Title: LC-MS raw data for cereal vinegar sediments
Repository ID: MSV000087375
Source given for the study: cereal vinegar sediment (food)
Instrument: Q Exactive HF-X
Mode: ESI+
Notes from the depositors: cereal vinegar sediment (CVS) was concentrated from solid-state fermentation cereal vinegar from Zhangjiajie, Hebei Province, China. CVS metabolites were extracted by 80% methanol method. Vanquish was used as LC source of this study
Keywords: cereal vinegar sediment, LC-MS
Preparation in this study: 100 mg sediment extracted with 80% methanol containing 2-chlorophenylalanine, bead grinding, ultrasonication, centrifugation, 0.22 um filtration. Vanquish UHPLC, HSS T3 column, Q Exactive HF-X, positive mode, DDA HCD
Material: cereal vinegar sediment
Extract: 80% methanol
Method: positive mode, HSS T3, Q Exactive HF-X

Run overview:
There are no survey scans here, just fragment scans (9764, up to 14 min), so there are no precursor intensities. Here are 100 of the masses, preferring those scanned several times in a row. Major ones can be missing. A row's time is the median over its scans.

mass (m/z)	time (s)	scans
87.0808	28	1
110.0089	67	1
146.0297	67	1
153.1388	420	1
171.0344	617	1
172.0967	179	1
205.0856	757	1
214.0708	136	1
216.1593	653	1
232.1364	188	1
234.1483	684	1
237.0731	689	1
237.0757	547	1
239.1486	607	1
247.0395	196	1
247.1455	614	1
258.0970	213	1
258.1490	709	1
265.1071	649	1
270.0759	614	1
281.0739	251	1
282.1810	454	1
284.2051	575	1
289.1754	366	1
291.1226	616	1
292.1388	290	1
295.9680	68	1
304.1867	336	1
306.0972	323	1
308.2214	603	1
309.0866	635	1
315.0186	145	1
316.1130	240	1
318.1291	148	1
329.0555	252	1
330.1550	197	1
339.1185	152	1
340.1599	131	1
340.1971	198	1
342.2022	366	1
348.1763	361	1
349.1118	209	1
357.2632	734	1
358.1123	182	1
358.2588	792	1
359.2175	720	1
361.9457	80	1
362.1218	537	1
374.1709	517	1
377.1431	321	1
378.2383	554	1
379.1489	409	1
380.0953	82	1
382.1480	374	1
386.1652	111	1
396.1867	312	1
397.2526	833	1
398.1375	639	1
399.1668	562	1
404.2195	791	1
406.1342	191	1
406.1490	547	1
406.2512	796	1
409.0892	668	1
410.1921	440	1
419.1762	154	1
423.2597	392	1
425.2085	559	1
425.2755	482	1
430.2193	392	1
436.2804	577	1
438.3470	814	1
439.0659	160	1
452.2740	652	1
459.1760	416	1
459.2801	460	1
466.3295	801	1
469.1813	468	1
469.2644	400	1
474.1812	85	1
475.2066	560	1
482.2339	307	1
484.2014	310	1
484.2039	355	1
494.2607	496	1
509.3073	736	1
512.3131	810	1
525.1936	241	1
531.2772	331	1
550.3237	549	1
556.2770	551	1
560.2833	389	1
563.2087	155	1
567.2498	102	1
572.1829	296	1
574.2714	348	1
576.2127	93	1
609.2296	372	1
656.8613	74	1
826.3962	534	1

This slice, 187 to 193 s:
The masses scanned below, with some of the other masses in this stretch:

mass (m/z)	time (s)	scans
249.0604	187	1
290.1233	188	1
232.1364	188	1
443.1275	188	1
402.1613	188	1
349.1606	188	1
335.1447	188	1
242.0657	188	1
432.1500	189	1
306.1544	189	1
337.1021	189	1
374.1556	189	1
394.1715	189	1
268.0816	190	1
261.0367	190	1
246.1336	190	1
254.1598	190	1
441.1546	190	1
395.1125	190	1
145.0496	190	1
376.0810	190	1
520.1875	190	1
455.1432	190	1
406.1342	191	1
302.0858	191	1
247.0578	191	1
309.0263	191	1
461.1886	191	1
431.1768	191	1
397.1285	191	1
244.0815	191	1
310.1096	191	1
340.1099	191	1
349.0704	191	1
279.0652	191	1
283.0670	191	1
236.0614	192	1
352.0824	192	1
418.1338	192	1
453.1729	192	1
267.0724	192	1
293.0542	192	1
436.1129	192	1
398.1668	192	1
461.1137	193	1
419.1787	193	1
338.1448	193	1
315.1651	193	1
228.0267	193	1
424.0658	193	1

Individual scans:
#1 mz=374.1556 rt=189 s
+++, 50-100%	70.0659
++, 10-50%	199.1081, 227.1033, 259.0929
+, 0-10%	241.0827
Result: Tentatively Pro-Glu-Glu, O=C(O)CCC(NC(=O)C(CCC(=O)O)NC(=O)C1CCCN1)C(=O)O or a related isomer (C15H23N3O8, [M+H]+).
Peaks: m/z 259.0929 C10H15N2O6+ loss of C5H9NO2; m/z 241.0827 C10H13N2O5+ loss of C5H11NO3; m/z 227.1033 C10H15N2O4+ loss of C5H9NO4; m/z 199.1081 C9H15N2O3+ loss of C6H9NO5; m/z 70.0659 C4H8N+

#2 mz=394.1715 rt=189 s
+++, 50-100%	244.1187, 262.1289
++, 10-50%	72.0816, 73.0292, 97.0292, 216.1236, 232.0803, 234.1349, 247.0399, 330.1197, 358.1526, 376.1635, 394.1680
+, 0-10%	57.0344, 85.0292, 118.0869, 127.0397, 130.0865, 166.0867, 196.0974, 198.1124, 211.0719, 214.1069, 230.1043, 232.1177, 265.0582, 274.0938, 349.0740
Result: Ion formula probably C16H28NO10+.
Peaks: m/z 394.1680 precursor; m/z 358.1526 C16H24NO8+ loss of 2 H2O; m/z 330.1197 C14H20NO8+; m/z 274.0938 C11H16NO7+ loss of C5H12O3; m/z 262.1289 C11H20NO6+ loss of C5H8O4; m/z 244.1187 C11H18NO5+ loss of C5H10O5; m/z 234.1349 C10H20NO5+ loss of C6H8O5; m/z 230.1043 C10H16NO5+ loss of C6H12O5; m/z 216.1236 C10H18NO4+ loss of C6H10O6; m/z 198.1124 C10H16NO3+ loss of C6H12O7; m/z 196.0974 C10H14NO3+ loss of C6H14O7; m/z 166.0867 C9H12NO2+; m/z 130.0865 C6H12NO2+; m/z 127.0397 C6H7O3+; m/z 118.0869 C5H12NO2+; m/z 97.0292 C5H5O2+; m/z 85.0292 C4H5O2+; m/z 73.0292 C3H5O2+; m/z 72.0816 C4H10N+; m/z 57.0344 C3H5O+

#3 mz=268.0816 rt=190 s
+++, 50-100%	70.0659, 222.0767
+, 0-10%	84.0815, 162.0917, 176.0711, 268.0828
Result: Composition C12H14NO6+; not identified further.
Peaks: m/z 268.0828 precursor; m/z 222.0767 C11H12NO4+ loss of CH2O2; m/z 176.0711 C10H10NO2+ loss of C2H4O4; m/z 162.0917 C10H12NO+ loss of C2H2O5; m/z 84.0815 C5H10N+ loss of C7H4O6; m/z 70.0659 C4H8N+ loss of C8H6O6

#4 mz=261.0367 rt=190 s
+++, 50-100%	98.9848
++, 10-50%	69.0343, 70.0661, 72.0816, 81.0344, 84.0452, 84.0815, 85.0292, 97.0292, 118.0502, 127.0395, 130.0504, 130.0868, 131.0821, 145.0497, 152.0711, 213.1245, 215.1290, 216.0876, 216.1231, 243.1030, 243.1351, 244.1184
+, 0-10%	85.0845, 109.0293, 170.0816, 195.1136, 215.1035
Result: Mass differences fit C6H10O5 to 98.9848. Small ions: 130.0504 C5H8NO3+, 127.0395 C6H7O3+, 118.0502 C4H8NO3+, 109.0293 C6H5O2+, 97.0292 C5H5O2+, 85.0292 C4H5O2+, 81.0344 C5H5O+, 69.0343 C4H5O+.

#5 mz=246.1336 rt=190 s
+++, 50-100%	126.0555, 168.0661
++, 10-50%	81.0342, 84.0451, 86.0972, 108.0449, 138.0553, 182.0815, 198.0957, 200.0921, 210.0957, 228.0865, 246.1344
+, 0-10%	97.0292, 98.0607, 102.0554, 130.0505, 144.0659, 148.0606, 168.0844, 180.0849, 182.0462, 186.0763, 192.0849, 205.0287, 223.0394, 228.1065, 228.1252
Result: Composition C11H20NO5+; not identified further.
Peaks: m/z 246.1344 precursor; m/z 200.0921 C9H14NO4+ loss of C2H6O; m/z 186.0763 C8H12NO4+ loss of C3H8O; m/z 182.0815 C9H12NO3+; m/z 168.0661 C8H10NO3+; m/z 148.0606 C5H10NO4+ loss of C6H10O; m/z 144.0659 C6H10NO3+ loss of C5H10O2; m/z 130.0505 C5H8NO3+ loss of C6H12O2; m/z 126.0555 C6H8NO2+ loss of C5H12O3; m/z 108.0449 C6H6NO+; m/z 102.0554 C4H8NO2+ loss of C7H12O3; m/z 98.0607 C5H8NO+ loss of C6H12O4; m/z 97.0292 C5H5O2+ loss of C6H15NO3; m/z 86.0972 C5H12N+ loss of C6H8O5; m/z 84.0451 C4H6NO+ loss of C7H14O4; m/z 81.0342 C5H5O+ loss of C6H15NO4

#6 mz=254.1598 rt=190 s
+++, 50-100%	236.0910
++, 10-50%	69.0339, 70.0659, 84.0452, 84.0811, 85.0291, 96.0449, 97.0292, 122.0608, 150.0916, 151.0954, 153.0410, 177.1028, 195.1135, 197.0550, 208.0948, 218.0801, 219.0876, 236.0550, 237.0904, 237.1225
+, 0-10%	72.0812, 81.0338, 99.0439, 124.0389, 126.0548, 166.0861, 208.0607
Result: Composition C10H24NO6+; not identified further. Another ion of the same compound would help confirm this.

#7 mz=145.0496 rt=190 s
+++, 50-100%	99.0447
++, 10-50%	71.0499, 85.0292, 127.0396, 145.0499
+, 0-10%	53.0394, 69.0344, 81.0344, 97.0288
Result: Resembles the [M+H-H2O]+ spectrum of Monomethyl glutaric acid (COC(=O)CCCC(=O)O, m/z 129.0546); the precursor differs by +O. 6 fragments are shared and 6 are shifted. That gives C6H9O4+. Suggests an extra oxygen (hydroxylated or oxidized form). The link is tentative.
Peaks: m/z 145.0499 precursor; m/z 127.0396 C6H7O3+ loss of H2O; m/z 99.0447 C5H7O2+ loss of CH2O2; m/z 97.0288 C5H5O2+ loss of CH4O2; m/z 85.0292 C4H5O2+ loss of C2H4O2; m/z 81.0344 C5H5O+ loss of CH2O2 + H2O; m/z 71.0499 C4H7O+ loss of C2H2O3; m/z 69.0344 C4H5O+ loss of C2H4O3; m/z 53.0394 C4H5+ loss of C2H4O4

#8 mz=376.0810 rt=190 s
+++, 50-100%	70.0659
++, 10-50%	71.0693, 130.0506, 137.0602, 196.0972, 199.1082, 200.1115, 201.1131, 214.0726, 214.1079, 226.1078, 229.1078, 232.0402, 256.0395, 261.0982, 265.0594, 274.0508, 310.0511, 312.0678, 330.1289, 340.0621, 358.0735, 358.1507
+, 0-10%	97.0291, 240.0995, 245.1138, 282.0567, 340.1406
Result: Mass differences fit H2O to 358.0735, 2 H2O to 340.0621, CH2O2 + H2O to 312.0678. Small ions: 130.0506 C5H8NO3+, 97.0291 C5H5O2+, 70.0659 C4H8N+. Possible markers: 70.0659 (proline immonium).

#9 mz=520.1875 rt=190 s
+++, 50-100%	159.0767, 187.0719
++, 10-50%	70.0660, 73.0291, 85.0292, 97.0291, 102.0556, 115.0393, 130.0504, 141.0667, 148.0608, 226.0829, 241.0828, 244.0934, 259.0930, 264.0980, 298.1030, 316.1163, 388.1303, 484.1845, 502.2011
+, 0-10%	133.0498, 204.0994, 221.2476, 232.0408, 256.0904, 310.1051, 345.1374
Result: Small ions: 159.0767 C6H11N2O3+, 141.0667 C6H9N2O2+, 130.0504 C5H8NO3+, 115.0393 C5H7O3+, 102.0556 C4H8NO2+, 97.0291 C5H5O2+, 85.0292 C4H5O2+, 73.0291 C3H5O2+, 70.0660 C4H8N+. Formula candidates: C28H27FN3O6+ 0.12.

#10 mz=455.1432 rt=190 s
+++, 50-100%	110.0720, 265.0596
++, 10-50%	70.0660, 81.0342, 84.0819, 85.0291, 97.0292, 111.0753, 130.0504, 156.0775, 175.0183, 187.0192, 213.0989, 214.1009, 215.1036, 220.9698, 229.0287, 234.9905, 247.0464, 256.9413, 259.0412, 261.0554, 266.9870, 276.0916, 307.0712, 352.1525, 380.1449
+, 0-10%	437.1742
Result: Small ions: 156.0775 C6H10N3O2+, 130.0504 C5H8NO3+, 110.0720 C5H8N3+, 97.0292 C5H5O2+, 85.0291 C4H5O2+, 81.0342 C5H5O+. Possible markers: 110.0720 (histidine immonium). Formula candidates: C17H24N6O7P+ 0.16.

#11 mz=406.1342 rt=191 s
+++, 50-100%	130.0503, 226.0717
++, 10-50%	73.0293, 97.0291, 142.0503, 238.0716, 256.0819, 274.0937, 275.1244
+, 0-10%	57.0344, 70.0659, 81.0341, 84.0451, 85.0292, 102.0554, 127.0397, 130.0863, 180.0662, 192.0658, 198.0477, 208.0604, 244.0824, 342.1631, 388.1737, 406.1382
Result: Composition C16H24NO11+; not identified further.
Peaks: m/z 406.1382 precursor; m/z 274.0937 C11H16NO7+ loss of C5H8O4; m/z 256.0819 C11H14NO6+ loss of C5H10O5; m/z 244.0824 C10H14NO6+ loss of C6H10O5; m/z 238.0716 C11H12NO5+ loss of C5H12O6; m/z 226.0717 C10H12NO5+ loss of C6H12O6; m/z 208.0604 C10H10NO4+ loss of C6H14O7; m/z 192.0658 C10H10NO3+; m/z 180.0662 C9H10NO3+; m/z 142.0503 C6H8NO3+; m/z 130.0863 C6H12NO2+; m/z 130.0503 C5H8NO3+; m/z 127.0397 C6H7O3+; m/z 102.0554 C4H8NO2+; m/z 97.0291 C5H5O2+; m/z 85.0292 C4H5O2+; m/z 84.0451 C4H6NO+; m/z 81.0341 C5H5O+; m/z 73.0293 C3H5O2+; m/z 70.0659 C4H8N+; m/z 57.0344 C3H5O+

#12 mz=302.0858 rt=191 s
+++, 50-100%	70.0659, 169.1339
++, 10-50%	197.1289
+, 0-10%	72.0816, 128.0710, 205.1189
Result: Small ions: 72.0816 C4H10N+, 70.0659 C4H8N+. Possible markers: 70.0659 (proline immonium).

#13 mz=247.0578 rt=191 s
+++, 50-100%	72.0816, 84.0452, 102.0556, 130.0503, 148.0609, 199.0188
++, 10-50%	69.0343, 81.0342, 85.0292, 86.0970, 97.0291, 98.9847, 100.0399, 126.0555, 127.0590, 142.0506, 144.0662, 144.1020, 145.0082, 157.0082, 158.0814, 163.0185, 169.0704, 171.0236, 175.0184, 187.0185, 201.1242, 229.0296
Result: Small ions: 144.0662 C6H10NO3+, 142.0506 C6H8NO3+, 130.0503 C5H8NO3+, 126.0555 C6H8NO2+, 102.0556 C4H8NO2+, 100.0399 C4H6NO2+, 97.0291 C5H5O2+, 86.0970 C5H12N+, 85.0292 C4H5O2+, 84.0452 C4H6NO+, 81.0342 C5H5O+, 69.0343 C4H5O+. Possible markers: 86.0970 (leucine or isoleucine immonium), 84.0452 (glutamate or glutamine fragment).

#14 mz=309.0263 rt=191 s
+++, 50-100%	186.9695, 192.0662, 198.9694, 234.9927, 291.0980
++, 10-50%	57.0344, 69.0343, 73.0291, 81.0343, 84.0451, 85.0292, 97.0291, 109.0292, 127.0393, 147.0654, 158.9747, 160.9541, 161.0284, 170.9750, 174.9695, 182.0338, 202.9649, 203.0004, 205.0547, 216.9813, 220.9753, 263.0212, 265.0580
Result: Mass differences fit CH2O2 to 263.0212. Small ions: 127.0393 C6H7O3+, 109.0292 C6H5O2+, 97.0291 C5H5O2+, 85.0292 C4H5O2+, 84.0451 C4H6NO+, 81.0343 C5H5O+, 73.0291 C3H5O2+, 69.0343 C4H5O+. Possible markers: 84.0451 (glutamate or glutamine fragment).

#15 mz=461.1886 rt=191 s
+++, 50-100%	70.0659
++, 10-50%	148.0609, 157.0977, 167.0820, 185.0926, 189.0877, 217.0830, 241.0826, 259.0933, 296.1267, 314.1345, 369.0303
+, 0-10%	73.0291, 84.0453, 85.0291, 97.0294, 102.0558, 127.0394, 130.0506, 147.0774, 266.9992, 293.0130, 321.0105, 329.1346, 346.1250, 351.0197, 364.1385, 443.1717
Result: Ion C18H29N4O10+, likely [M+H]+ of C18H28N4O10; structure open.
Peaks: m/z 346.1250 C13H20N3O8+ loss of C5H9NO2; m/z 329.1346 C14H21N2O7+ loss of C4H8N2O3; m/z 296.1267 C15H20O6+•; m/z 259.0933 C10H15N2O6+; m/z 241.0826 C10H13N2O5+; m/z 217.0830 C8H13N2O5+; m/z 189.0877 C7H13N2O4+; m/z 185.0926 C8H13N2O3+; m/z 167.0820 C8H11N2O2+; m/z 157.0977 C7H13N2O2+; m/z 148.0609 C5H10NO4+; m/z 147.0774 C5H11N2O3+; m/z 130.0506 C5H8NO3+; m/z 127.0394 C6H7O3+; m/z 102.0558 C4H8NO2+; m/z 97.0294 C5H5O2+; m/z 85.0291 C4H5O2+; m/z 84.0453 C4H6NO+; m/z 73.0291 C3H5O2+; m/z 70.0659 C4H8N+

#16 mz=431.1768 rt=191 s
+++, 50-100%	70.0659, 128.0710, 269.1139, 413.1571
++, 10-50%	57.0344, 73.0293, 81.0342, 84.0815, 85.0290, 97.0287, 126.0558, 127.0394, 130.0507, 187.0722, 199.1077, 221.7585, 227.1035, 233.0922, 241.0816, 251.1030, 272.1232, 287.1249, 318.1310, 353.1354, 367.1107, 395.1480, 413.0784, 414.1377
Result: Ion formula probably C17H27N4O9+.
Peaks: m/z 353.1354 C16H21N2O7+ loss of CH6N2O2; m/z 318.1310 C12H20N3O7+ loss of C5H7NO2; m/z 287.1249 C12H19N2O6+ loss of C5H8N2O3; m/z 269.1139 C12H17N2O5+ loss of C5H10N2O4; m/z 251.1030 C12H15N2O4+ loss of C5H12N2O5; m/z 233.0922 C12H13N2O3+ loss of C5H14N2O6; m/z 227.1035 C10H15N2O4+; m/z 199.1077 C9H15N2O3+; m/z 187.0722 C7H11N2O4+; m/z 130.0507 C5H8NO3+; m/z 128.0710 C6H10NO2+; m/z 127.0394 C6H7O3+; m/z 126.0558 C6H8NO2+; m/z 97.0287 C5H5O2+; m/z 85.0290 C4H5O2+; m/z 84.0815 C5H10N+; m/z 81.0342 C5H5O+; m/z 73.0293 C3H5O2+; m/z 70.0659 C4H8N+; m/z 57.0344 C3H5O+

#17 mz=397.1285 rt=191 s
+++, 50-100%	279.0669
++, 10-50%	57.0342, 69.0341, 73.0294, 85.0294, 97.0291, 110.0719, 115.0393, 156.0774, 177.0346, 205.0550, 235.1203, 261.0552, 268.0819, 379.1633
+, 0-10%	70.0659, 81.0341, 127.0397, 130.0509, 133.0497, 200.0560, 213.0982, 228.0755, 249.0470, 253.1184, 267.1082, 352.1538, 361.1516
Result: Small ions: 156.0774 C6H10N3O2+, 130.0509 C5H8NO3+, 127.0397 C6H7O3+, 115.0393 C5H7O3+, 110.0719 C5H8N3+, 97.0291 C5H5O2+, 85.0294 C4H5O2+, 81.0341 C5H5O+, 70.0659 C4H8N+, 69.0341 C4H5O+, 57.0342 C3H5O+. Possible markers: 110.0719 (histidine immonium). Formula candidates: C15H21N6O5S+ 0.32.

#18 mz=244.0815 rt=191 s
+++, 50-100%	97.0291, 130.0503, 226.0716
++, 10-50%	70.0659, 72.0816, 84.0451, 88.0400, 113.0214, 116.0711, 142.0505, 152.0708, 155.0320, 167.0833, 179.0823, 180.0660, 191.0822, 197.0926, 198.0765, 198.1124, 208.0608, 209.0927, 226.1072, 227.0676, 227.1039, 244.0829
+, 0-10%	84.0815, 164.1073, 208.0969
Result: Ion C10H14NO6+, likely [M+H]+ of C10H13NO6; structure open.
Peaks: m/z 244.0829 precursor; m/z 226.0716 C10H12NO5+ loss of H2O; m/z 208.0608 C10H10NO4+ loss of 2 H2O; m/z 198.0765 C9H12NO4+ loss of CH2O2; m/z 180.0660 C9H10NO3+ loss of CH2O2 + H2O; m/z 152.0708 C8H10NO2+ loss of C2H4O4; m/z 142.0505 C6H8NO3+ loss of C4H6O3; m/z 130.0503 C5H8NO3+ loss of C5H6O3; m/z 116.0711 C5H10NO2+ loss of C5H4O4; m/z 97.0291 C5H5O2+ loss of C5H9NO4; m/z 88.0400 C3H6NO2+ loss of C7H8O4; m/z 84.0815 C5H10N+ loss of C5H4O6; m/z 84.0451 C4H6NO+ loss of C6H8O5; m/z 72.0816 C4H10N+ loss of C6H4O6; m/z 70.0659 C4H8N+ loss of C6H6O6

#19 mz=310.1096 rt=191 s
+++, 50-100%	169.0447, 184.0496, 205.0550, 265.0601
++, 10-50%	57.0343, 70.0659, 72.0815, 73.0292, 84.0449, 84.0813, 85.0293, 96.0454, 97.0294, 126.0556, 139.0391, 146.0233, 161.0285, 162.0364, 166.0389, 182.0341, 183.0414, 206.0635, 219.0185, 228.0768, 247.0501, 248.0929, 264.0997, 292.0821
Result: Likely calcium adduct ion: CaC11H25NO4Cl+.

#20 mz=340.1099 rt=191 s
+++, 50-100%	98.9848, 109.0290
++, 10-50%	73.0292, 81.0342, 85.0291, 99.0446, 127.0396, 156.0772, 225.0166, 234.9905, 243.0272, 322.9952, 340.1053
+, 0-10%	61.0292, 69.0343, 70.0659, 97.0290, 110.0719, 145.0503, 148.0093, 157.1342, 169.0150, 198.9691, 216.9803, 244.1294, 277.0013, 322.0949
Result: Small ions: 156.0772 C6H10N3O2+, 127.0396 C6H7O3+, 110.0719 C5H8N3+, 109.0290 C6H5O2+, 99.0446 C5H7O2+, 97.0290 C5H5O2+, 85.0291 C4H5O2+, 81.0342 C5H5O+, 73.0292 C3H5O2+, 69.0343 C4H5O+, 61.0292 C2H5O2+.

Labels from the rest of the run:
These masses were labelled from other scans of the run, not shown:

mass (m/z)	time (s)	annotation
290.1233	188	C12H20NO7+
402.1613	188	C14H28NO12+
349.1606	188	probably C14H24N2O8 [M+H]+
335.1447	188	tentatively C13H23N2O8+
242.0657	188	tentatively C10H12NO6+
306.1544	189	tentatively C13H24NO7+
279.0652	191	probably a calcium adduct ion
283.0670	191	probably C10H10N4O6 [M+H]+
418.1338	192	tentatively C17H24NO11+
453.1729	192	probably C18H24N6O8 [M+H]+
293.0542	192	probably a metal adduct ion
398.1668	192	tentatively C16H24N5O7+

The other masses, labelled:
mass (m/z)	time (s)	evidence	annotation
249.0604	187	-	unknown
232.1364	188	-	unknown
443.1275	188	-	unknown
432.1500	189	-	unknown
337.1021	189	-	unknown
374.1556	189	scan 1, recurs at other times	tentatively Pro-Glu-Glu or an isomer, C15H23N3O8 [M+H]+ (perhaps background, or a peak's tail)
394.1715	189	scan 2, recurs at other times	tentatively C16H28NO10+ (perhaps background, or a peak's tail)
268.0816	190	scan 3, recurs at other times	C12H14NO6+ (perhaps background, or a peak's tail)
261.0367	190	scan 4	unknown
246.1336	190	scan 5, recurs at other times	C11H20NO5+ (perhaps background, or a peak's tail)
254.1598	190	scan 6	probably C10H24NO6+
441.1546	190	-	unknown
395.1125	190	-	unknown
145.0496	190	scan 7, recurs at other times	C6H9O4+ (perhaps background, or a peak's tail)
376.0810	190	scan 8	unknown
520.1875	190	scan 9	unknown
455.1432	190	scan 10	unknown
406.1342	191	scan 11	C16H24NO11+
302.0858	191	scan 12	unknown
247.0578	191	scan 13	unknown
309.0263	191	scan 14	unknown
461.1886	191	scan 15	probably C18H28N4O10 [M+H]+
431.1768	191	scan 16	tentatively C17H27N4O9+
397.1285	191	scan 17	unknown
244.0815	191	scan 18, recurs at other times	probably C10H13NO6 [M+H]+ (perhaps background, or a peak's tail)
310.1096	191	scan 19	probably a calcium adduct ion
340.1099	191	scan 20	unknown
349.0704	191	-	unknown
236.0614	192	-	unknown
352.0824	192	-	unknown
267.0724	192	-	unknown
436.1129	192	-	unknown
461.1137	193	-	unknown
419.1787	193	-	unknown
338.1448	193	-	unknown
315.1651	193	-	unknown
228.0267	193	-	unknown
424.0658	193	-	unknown